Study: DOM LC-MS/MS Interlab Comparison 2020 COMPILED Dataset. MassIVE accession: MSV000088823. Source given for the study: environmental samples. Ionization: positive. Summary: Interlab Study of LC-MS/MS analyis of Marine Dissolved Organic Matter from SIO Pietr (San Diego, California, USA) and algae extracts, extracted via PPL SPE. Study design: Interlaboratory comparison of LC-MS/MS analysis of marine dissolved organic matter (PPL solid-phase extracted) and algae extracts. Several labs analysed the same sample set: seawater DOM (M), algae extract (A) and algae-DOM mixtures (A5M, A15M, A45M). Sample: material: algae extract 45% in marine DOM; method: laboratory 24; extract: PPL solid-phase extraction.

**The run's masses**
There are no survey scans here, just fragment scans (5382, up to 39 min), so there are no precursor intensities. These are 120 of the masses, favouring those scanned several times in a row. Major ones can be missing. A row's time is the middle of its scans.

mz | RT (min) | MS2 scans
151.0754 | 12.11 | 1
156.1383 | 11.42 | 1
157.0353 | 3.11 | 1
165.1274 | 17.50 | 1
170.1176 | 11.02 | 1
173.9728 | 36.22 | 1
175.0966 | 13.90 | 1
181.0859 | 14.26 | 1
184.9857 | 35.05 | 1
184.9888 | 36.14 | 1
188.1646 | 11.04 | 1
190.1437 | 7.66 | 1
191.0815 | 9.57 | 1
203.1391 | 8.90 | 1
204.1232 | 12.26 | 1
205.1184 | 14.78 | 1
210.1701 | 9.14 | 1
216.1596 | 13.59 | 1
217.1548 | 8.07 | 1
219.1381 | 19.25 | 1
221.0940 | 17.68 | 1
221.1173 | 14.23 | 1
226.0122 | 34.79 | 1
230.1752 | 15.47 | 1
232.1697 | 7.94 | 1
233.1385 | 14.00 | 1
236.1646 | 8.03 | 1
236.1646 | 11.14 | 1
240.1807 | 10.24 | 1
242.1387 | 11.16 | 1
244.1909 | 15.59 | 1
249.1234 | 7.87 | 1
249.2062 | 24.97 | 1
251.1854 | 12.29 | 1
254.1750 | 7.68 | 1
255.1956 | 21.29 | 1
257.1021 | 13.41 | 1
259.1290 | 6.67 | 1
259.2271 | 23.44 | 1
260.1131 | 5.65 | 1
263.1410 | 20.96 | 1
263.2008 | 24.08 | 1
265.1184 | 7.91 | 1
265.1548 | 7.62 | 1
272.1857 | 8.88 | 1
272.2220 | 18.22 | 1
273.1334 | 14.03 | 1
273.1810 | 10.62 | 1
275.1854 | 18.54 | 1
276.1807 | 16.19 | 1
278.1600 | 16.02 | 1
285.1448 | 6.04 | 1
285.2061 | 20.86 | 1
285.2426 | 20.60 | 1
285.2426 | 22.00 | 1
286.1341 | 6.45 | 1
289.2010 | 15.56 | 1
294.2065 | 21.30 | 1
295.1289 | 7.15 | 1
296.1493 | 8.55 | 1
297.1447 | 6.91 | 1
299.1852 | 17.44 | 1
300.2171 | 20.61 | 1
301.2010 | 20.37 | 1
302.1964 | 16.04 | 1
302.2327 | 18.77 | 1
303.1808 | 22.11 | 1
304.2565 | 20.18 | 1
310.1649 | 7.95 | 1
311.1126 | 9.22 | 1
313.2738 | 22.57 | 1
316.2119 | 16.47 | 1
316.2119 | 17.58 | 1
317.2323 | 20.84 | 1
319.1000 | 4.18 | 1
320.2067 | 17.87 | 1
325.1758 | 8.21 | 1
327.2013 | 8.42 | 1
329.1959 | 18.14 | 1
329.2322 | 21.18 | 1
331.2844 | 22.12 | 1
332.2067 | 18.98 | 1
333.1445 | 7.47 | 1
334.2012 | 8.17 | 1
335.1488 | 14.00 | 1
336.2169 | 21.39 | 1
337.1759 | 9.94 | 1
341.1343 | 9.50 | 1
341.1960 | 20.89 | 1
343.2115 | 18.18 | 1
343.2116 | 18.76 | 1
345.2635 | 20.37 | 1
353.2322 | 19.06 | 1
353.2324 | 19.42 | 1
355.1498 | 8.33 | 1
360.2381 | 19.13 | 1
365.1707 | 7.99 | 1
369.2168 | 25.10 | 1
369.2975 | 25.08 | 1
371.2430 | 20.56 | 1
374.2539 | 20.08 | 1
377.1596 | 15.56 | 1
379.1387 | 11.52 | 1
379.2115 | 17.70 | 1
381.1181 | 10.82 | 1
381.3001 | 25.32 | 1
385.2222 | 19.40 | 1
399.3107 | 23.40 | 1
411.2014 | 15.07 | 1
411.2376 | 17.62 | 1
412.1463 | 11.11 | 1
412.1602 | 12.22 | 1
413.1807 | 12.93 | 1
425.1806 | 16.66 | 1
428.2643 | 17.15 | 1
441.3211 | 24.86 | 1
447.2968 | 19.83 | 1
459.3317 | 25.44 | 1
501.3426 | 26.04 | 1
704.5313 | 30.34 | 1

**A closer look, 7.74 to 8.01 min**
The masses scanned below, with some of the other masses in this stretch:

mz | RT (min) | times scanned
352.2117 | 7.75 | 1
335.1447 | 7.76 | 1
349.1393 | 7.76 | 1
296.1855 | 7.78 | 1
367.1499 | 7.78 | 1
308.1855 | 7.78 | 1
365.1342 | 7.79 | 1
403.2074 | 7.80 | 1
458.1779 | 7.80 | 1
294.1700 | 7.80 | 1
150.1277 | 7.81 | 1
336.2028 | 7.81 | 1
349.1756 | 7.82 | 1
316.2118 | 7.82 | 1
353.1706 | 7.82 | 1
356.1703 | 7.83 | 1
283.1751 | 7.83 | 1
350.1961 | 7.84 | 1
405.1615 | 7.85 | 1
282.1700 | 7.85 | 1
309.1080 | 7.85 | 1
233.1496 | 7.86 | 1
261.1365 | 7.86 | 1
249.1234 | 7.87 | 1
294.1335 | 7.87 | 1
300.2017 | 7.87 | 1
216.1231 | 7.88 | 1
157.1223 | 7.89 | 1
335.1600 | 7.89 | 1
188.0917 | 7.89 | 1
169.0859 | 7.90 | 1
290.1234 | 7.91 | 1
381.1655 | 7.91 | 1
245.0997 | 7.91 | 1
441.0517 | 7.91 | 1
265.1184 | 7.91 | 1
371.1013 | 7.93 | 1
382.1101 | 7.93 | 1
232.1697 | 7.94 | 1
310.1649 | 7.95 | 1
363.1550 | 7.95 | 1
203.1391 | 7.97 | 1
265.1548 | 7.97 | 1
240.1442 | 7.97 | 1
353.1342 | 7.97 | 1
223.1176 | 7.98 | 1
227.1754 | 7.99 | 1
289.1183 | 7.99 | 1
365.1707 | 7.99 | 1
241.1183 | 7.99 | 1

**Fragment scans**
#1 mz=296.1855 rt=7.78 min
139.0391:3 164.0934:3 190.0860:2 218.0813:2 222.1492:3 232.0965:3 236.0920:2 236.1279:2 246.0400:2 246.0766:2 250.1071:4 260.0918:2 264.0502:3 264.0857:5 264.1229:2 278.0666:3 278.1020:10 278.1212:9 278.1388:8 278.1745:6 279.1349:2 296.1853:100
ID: Losses from the precursor: H2O to 278.1745. By mass alone: 164.0934 C7H10N5+, 139.0391 C7H7O3+.

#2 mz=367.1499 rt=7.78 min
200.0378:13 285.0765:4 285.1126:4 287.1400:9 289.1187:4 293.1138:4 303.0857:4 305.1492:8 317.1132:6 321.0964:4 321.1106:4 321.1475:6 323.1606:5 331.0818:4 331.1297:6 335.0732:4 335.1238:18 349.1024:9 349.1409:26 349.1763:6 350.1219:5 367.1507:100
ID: Best ion formula, uncertain: C17H23N2O7+. Estimated probability 0.89.
Peak assignments: m/z 285.0765 C16H13O5+; m/z 287.1400 C16H19N2O3+ (loss of CH4O4); m/z 289.1187 C15H17N2O4+ (loss of C2H6O3); m/z 293.1138 C14H17N2O5+ (loss of C3H6O2); m/z 303.0857 C16H15O6+; m/z 305.1492 C16H21N2O4+ (loss of CH2O3); m/z 317.1132 C16H17N2O5+; m/z 321.0964 C16H17O7+ (loss of CH6N2); m/z 323.1606 C16H23N2O5+ (loss of CO2); m/z 331.1297 C17H19N2O5+ (loss of 2 H2O); m/z 335.1238 C16H19N2O6+ (loss of CH4O); m/z 367.1507 precursor

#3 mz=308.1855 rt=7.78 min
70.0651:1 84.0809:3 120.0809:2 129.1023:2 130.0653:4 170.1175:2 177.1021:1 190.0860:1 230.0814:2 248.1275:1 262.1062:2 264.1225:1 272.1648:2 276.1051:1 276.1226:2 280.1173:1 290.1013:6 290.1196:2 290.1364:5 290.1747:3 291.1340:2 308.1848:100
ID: Best ion formula, uncertain: C17H26NO4+. A better scan would help confirm this.

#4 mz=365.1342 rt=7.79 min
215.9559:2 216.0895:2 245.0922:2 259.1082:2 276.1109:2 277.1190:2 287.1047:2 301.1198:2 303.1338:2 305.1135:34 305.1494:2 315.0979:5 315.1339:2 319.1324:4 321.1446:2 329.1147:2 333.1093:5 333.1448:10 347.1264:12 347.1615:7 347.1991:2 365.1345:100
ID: Best ion formula, uncertain: C17H21N2O7+. Estimated probability 0.61.
Peak assignments: m/z 245.0922 C13H13N2O3+; m/z 259.1082 C14H15N2O3+; m/z 277.1190 C14H17N2O4+ (loss of C3H4O3); m/z 303.1338 C16H19N2O4+ (loss of CH2O3); m/z 305.1135 C15H17N2O5+ (loss of C2H4O2); m/z 315.0979 C16H15N2O5+; m/z 321.1446 C16H21N2O5+ (loss of CO2); m/z 333.1093 C16H17N2O6+ (loss of CH4O); m/z 365.1345 precursor

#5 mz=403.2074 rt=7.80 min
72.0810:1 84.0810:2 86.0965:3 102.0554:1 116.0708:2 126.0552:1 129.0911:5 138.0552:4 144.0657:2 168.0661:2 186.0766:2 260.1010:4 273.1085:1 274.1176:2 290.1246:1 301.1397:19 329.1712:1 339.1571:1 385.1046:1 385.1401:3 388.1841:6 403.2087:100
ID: Tentative formulas, best first: C18H31N2O8+ 0.54. Under C18H31N2O8+: fragment formulas: 329.1712 C15H25N2O6+, 301.1397 C13H21N2O6+, 290.1246 C12H20NO7+, 273.1085 C11H17N2O6+, 186.0766 C8H12NO4+, 168.0661 C8H10NO3+, 144.0657 C6H10NO3+, 138.0552 C7H8NO2+, 129.0911 C7H13O2+, 126.0552 C6H8NO2+, 116.0708 C5H10NO2+, 102.0554 C4H8NO2+, 86.0965 C5H12N+, 84.0810 C5H10N+, 72.0810 C4H10N+.

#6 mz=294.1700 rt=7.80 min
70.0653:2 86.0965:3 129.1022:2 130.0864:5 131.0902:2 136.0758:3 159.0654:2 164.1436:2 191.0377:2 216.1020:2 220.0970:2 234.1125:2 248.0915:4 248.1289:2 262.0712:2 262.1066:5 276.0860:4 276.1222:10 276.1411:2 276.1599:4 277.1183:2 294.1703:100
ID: Best ion formula, uncertain: C16H24NO4+.

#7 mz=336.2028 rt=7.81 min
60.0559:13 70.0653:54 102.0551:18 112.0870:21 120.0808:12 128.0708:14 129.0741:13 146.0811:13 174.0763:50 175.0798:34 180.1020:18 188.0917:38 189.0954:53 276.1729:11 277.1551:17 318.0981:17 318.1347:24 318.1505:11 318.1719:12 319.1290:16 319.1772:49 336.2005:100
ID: Ion formula C16H26N5O3+; adduct and structure open. A better scan would help confirm this.

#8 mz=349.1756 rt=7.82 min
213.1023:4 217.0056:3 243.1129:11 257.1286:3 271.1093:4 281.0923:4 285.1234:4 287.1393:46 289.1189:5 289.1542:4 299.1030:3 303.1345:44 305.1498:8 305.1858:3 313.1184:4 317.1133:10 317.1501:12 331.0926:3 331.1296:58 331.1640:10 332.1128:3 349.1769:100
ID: Best ion formula, uncertain: C18H25N2O5+. The call may need more than this one scan. Estimated probability 0.52.
Peak assignments: m/z 213.1023 C13H13N2O+; m/z 243.1129 C14H15N2O2+; m/z 257.1286 C15H17N2O2+ (loss of C3H8O3); m/z 285.1234 C16H17N2O3+; m/z 287.1393 C16H19N2O3+ (loss of C2H6O2); m/z 289.1189 C15H17N2O4+ (loss of C3H8O); m/z 289.1542 C16H21N2O3+ (loss of C2H4O2); m/z 303.1345 C16H19N2O4+ (loss of C2H6O); m/z 305.1498 C16H21N2O4+ (loss of C2H4O); m/z 305.1858 C17H25N2O3+ (loss of CO2); m/z 317.1501 C17H21N2O4+ (loss of CH4O); m/z 349.1769 precursor

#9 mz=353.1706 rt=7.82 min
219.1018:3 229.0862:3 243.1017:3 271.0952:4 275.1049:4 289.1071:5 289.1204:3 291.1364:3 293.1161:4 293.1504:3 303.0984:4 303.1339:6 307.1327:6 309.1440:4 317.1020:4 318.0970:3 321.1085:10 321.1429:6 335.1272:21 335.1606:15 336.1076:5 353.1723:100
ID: Likely metal adduct ion. Estimated probability 0.63.

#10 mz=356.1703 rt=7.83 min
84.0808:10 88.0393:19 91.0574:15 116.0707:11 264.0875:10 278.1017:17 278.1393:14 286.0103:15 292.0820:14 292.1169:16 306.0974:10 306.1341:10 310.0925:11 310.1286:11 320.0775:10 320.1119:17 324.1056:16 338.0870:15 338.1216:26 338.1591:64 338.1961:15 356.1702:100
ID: Best ion formula, uncertain: C17H26NO7+.

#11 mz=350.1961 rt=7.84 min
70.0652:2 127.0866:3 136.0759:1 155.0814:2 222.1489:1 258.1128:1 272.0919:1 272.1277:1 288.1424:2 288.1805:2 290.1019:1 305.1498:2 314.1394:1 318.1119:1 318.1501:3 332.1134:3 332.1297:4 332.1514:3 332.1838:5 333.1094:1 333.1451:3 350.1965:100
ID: By mass alone: 155.0814 C7H11N2O2+, 136.0759 C8H10NO+, 127.0866 C6H11N2O+, 70.0652 C4H8N+.

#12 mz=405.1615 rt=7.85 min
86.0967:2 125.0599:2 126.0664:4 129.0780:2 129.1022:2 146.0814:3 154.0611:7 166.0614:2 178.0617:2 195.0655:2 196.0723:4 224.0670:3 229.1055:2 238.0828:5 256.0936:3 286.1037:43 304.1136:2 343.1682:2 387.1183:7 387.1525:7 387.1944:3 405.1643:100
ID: Tentative formulas, best first: C15H25N4O9+ 0.62. The first would be C15H24N4O9 as [M+H]+. Under C15H25N4O9+: assigned ions: 387.1525 C15H23N4O8+, 304.1136 C11H18N3O7+, 286.1037 C11H16N3O6+, 256.0936 C10H14N3O5+, 238.0828 C10H12N3O4+, 224.0670 C9H10N3O4+, 196.0723 C8H10N3O3+, 195.0655 C10H11O4+, 178.0617 C8H8N3O2+, 166.0614 C7H8N3O2+, 154.0611 C6H8N3O2+, 146.0814 C6H12NO3+, 129.1022 C6H13N2O+, 126.0664 C5H8N3O+.

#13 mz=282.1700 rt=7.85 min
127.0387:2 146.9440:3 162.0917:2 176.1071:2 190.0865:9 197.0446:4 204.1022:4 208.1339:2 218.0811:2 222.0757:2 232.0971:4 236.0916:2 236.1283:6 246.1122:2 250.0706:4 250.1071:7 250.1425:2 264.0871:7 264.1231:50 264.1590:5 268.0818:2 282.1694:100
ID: Best ion formula, uncertain: C15H24NO4+.

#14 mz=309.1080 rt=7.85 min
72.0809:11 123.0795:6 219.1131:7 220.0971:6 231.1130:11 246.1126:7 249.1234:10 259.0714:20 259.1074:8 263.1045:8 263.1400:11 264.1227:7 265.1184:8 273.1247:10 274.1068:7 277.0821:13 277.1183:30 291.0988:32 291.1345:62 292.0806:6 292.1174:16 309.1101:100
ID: Best ion formula, uncertain: C14H17N2O6+. The call may need more than this one scan.

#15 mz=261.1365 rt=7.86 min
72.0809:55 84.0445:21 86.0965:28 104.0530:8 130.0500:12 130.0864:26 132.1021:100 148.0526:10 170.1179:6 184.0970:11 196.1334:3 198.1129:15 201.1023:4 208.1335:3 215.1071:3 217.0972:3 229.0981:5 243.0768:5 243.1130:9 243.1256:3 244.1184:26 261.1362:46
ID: By mass alone: 170.1179 C9H16NO2+, 132.1021 C6H14NO2+, 130.0864 C6H12NO2+, 86.0965 C5H12N+, 84.0445 C4H6NO+, 72.0809 C4H10N+.

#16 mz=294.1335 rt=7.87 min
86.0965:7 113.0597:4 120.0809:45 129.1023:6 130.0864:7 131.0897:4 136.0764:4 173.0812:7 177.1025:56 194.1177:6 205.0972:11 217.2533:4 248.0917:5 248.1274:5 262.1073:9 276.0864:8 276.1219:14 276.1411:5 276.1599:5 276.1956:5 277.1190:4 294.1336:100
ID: Best ion formula, uncertain: C15H20NO5+.

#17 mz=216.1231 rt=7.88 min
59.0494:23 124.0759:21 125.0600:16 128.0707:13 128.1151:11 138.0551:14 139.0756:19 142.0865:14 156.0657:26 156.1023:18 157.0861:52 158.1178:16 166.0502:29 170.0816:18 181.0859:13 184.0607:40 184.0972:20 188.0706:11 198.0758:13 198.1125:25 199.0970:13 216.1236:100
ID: Likely formula C10H17NO4 ([M+H]+, ion C10H18NO4+). Estimated probability 0.80.
Peak assignments: m/z 59.0494 C3H7O+; m/z 124.0759 C7H10NO+ (loss of C3H8O3); m/z 125.0600 C7H9O2+ (loss of C3H9NO2); m/z 128.0707 C6H10NO2+ (loss of C4H8O2); m/z 138.0551 C7H8NO2+; m/z 139.0756 C8H11O2+ (loss of C2H7NO2); m/z 142.0865 C7H12NO2+ (loss of C3H6O2); m/z 156.0657 C7H10NO3+ (loss of C3H8O); m/z 156.1023 C8H14NO2+ (loss of C2H4O2); m/z 157.0861 C8H13O3+ (loss of C2H5NO); m/z 158.1178 C8H16NO2+ (loss of C2H2O2); m/z 170.0816 C8H12NO3+ (loss of C2H6O); m/z 181.0859 C10H13O3+ (loss of H2O + NH3); m/z 184.0972 C9H14NO3+ (loss of CH4O); m/z 198.1125 C10H16NO3+ (loss of H2O); m/z 199.0970 C10H15O4+ (loss of NH3); m/z 216.1236 precursor

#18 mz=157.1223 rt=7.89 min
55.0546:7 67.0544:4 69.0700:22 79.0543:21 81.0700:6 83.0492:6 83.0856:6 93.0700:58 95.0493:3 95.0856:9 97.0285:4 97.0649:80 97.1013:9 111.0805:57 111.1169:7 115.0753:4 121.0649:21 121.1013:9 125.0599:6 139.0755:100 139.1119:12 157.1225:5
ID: Likely formula C9H16O2 ([M+H]+, ion C9H17O2+). Estimated probability 0.98.
Peak assignments: m/z 55.0546 C4H7+; m/z 69.0700 C5H9+ (loss of C4H8O2); m/z 79.0543 C6H7+; m/z 81.0700 C6H9+ (loss of C3H8O2); m/z 83.0492 C5H7O+ (loss of C4H10O); m/z 83.0856 C6H11+ (loss of C3H6O2); m/z 93.0700 C7H9+; m/z 95.0856 C7H11+ (loss of C2H6O2); m/z 97.0649 C6H9O+ (loss of C3H8O); m/z 97.1013 C7H13+ (loss of C2H4O2); m/z 111.0805 C7H11O+ (loss of C2H6O); m/z 111.1169 C8H15+ (loss of CH2O2); m/z 115.0753 C6H11O2+ (loss of C3H6); m/z 121.1013 C9H13+ (loss of 2 H2O); m/z 139.1119 C9H15O+ (loss of H2O); m/z 157.1225 precursor

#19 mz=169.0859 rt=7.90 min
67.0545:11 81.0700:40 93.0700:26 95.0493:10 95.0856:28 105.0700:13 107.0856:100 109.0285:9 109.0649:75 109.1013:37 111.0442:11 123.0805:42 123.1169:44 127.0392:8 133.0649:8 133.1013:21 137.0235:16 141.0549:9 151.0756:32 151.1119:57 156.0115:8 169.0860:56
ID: Likely formula C9H12O3 ([M+H]+, ion C9H13O3+). Estimated probability 0.77.
Peak assignments: m/z 67.0545 C5H7+; m/z 81.0700 C6H9+ (loss of C3H4O3); m/z 93.0700 C7H9+ (loss of C2H4O3); m/z 95.0493 C6H7O+ (loss of C3H6O2); m/z 95.0856 C7H11+ (loss of C2H2O3); m/z 105.0700 C8H9+ (loss of CH2O2 + H2O); m/z 107.0856 C8H11+ (loss of CH2O3); m/z 109.0285 C6H5O2+ (loss of C3H8O); m/z 109.0649 C7H9O+ (loss of C2H4O2); m/z 111.0442 C6H7O2+ (loss of C3H6O); m/z 123.0805 C8H11O+ (loss of CH2O2); m/z 127.0392 C6H7O3+ (loss of C3H6); m/z 133.0649 C9H9O+ (loss of 2 H2O); m/z 141.0549 C7H9O3+ (loss of C2H4); m/z 151.0756 C9H11O2+ (loss of H2O); m/z 169.0860 precursor

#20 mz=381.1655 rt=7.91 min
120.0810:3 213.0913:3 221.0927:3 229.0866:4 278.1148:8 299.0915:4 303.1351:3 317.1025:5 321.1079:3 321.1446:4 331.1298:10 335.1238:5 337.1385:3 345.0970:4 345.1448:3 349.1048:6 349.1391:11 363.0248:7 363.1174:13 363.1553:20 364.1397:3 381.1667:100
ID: Likely formula C18H24N2O7 ([M+H]+, ion C18H25N2O7+). Estimated probability 0.84.
Peak assignments: m/z 120.0810 C8H10N+; m/z 213.0913 C14H13O2+; m/z 221.0927 C11H13N2O3+; m/z 229.0866 C14H13O3+; m/z 278.1148 C15H18O5+•; m/z 299.0915 C17H15O5+; m/z 303.1351 C16H19N2O4+ (loss of C2H6O3); m/z 317.1025 C17H17O6+; m/z 321.1079 C15H17N2O6+ (loss of C3H8O); m/z 321.1446 C16H21N2O5+ (loss of C2H4O2); m/z 331.1298 C17H19N2O5+; m/z 335.1238 C16H19N2O6+ (loss of C2H6O); m/z 345.1448 C18H21N2O5+ (loss of 2 H2O); m/z 349.1391 C17H21N2O6+ (loss of CH4O); m/z 363.1553 C18H23N2O6+ (loss of H2O); m/z 364.1397 C18H22NO7+ (loss of NH3); m/z 381.1667 precursor

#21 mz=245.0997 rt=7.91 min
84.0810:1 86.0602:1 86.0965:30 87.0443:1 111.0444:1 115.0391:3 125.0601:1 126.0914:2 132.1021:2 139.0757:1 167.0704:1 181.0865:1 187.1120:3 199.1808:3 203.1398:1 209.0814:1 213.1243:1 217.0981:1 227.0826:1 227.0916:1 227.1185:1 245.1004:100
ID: By mass alone: 126.0914 C7H12NO+, 86.0965 C5H12N+.

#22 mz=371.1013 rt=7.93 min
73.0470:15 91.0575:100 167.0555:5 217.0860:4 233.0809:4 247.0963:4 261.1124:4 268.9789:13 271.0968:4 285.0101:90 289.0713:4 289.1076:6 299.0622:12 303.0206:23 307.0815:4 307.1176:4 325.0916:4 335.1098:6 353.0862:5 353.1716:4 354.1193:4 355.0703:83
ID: Likely siloxane background ion. Estimated probability 0.55.

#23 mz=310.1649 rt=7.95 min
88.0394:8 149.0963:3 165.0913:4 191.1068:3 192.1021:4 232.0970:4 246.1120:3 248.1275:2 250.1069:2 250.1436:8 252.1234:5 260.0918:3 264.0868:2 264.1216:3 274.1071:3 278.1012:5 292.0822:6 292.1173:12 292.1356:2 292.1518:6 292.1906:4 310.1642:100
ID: Ion formula C16H24NO5+; adduct and structure open. Estimated probability 0.91.
Peak assignments: m/z 88.0394 C3H6NO2+; m/z 149.0963 C10H13O+; m/z 165.0913 C10H13O2+; m/z 191.1068 C12H15O2+; m/z 192.1021 C11H14NO2+; m/z 232.0970 C13H14NO3+; m/z 246.1120 C14H16NO3+; m/z 248.1275 C14H18NO3+ (loss of C2H6O2); m/z 250.1069 C13H16NO4+ (loss of C3H8O); m/z 250.1436 C14H20NO3+ (loss of C2H4O2); m/z 252.1234 C13H18NO4+ (loss of C3H6O); m/z 310.1642 precursor

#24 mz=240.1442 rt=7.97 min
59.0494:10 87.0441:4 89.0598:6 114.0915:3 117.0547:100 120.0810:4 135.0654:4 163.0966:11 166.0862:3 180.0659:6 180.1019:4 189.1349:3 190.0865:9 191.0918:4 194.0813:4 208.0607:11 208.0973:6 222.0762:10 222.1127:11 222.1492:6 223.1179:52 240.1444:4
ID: [M+NH4]+ of C9H18O6; a weak lead is methyl 2-[2-[2-(2-hydroxyethoxy)ethoxy]ethoxy]acetate, COC(=O)COCCOCCOCCO or something close to it. Estimated probability 0.51.
Peak assignments: m/z 59.0494 C3H7O+; m/z 87.0441 C4H7O2+; m/z 89.0598 C4H9O2+; m/z 117.0547 C5H9O3+; m/z 135.0654 C5H11O4+; m/z 163.0966 C7H15O4+ (loss of C2H7NO2); m/z 223.1179 C9H19O6+ (loss of NH3); m/z 240.1444 precursor
Possible structures for C9H18O6 [M+NH4]+ (probability): methyl 2-[2-[2-(2-hydroxyethoxy)ethoxy]ethoxy]acetate, COC(=O)COCCOCCOCCO, p=44%; 2-[2-(2-hydroxyethoxy)ethoxy]ethyl 2-methoxyacetate, COCC(=O)OCCOCCOCCO, p=4%; other, p=52%

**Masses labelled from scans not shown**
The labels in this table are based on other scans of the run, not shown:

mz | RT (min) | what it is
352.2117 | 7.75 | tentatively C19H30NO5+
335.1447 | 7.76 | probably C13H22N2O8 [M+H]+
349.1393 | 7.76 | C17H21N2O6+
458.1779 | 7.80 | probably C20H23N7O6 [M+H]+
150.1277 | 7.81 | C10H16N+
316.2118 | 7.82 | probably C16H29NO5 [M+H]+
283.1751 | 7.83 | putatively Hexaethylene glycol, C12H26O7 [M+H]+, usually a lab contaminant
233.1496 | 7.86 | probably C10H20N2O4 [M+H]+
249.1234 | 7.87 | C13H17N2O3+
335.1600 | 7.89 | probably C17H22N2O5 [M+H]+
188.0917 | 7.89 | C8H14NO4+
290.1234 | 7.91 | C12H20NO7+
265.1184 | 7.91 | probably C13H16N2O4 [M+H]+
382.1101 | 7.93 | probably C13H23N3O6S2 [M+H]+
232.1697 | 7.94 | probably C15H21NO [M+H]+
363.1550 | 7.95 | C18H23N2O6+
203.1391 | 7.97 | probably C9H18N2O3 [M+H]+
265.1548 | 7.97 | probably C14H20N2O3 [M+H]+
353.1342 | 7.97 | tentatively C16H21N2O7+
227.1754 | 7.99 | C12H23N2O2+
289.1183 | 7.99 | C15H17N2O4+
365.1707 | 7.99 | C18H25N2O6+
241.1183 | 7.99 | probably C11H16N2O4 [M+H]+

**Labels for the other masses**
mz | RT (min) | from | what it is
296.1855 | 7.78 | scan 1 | not assigned
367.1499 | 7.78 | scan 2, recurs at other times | tentatively C17H23N2O7+ (perhaps background, or a peak's tail)
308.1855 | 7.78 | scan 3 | tentatively C17H26NO4+
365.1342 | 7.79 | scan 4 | tentatively C17H21N2O7+
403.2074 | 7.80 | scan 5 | not assigned
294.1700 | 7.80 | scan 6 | tentatively C16H24NO4+
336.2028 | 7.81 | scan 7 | probably C16H26N5O3+
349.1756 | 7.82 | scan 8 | tentatively C18H25N2O5+
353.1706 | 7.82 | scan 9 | probably a metal adduct ion
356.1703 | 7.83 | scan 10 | tentatively C17H26NO7+
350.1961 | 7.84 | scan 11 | not assigned
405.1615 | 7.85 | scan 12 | not assigned
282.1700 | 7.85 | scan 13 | tentatively C15H24NO4+
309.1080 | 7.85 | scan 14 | tentatively C14H17N2O6+
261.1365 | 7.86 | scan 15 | not assigned
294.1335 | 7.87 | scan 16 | tentatively C15H20NO5+
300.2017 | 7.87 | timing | probably [M+NH4]+ of the molecule that gives 283.1751 (putatively Hexaethylene glycol), usually a lab contaminant
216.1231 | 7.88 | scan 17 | probably C10H17NO4 [M+H]+
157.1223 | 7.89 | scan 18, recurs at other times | probably C9H16O2 [M+H]+ (perhaps background, or a peak's tail)
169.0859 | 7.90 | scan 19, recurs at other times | probably C9H12O3 [M+H]+ (perhaps background, or a peak's tail)
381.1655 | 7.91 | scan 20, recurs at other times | probably C18H24N2O7 [M+H]+ (perhaps background, or a peak's tail)
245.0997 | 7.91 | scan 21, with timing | probably [M+Na]+ of the molecule that gives 240.1442 (C9H18O6), usually a lab contaminant
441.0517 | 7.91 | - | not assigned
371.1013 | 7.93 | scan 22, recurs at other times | probably a siloxane background ion (perhaps background, or a peak's tail)
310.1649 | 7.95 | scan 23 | C16H24NO5+
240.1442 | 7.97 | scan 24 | tentatively methyl 2-[2-[2-(2-hydroxyethoxy)ethoxy]ethoxy]acetate or an isomer, C9H18O6 [M+NH4]+, usually a lab contaminant
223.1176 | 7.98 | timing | probably [M+H]+ of the molecule that gives 240.1442 (C9H18O6), usually a lab contaminant

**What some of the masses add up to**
- At 7.83 min, 2 masses probably come from one molecule, putatively Hexaethylene glycol (C12H26O7), usually a lab contaminant: 283.1751 [M+H]+ and 300.2017 [M+NH4]+.
- At 7.97 min, 3 masses probably come from one molecule, tentatively methyl 2-[2-[2-(2-hydroxyethoxy)ethoxy]ethoxy]acetate or an isomer (C9H18O6), usually a lab contaminant: 240.1442 [M+NH4]+, 223.1176 [M+H]+ and 245.0997 [M+Na]+.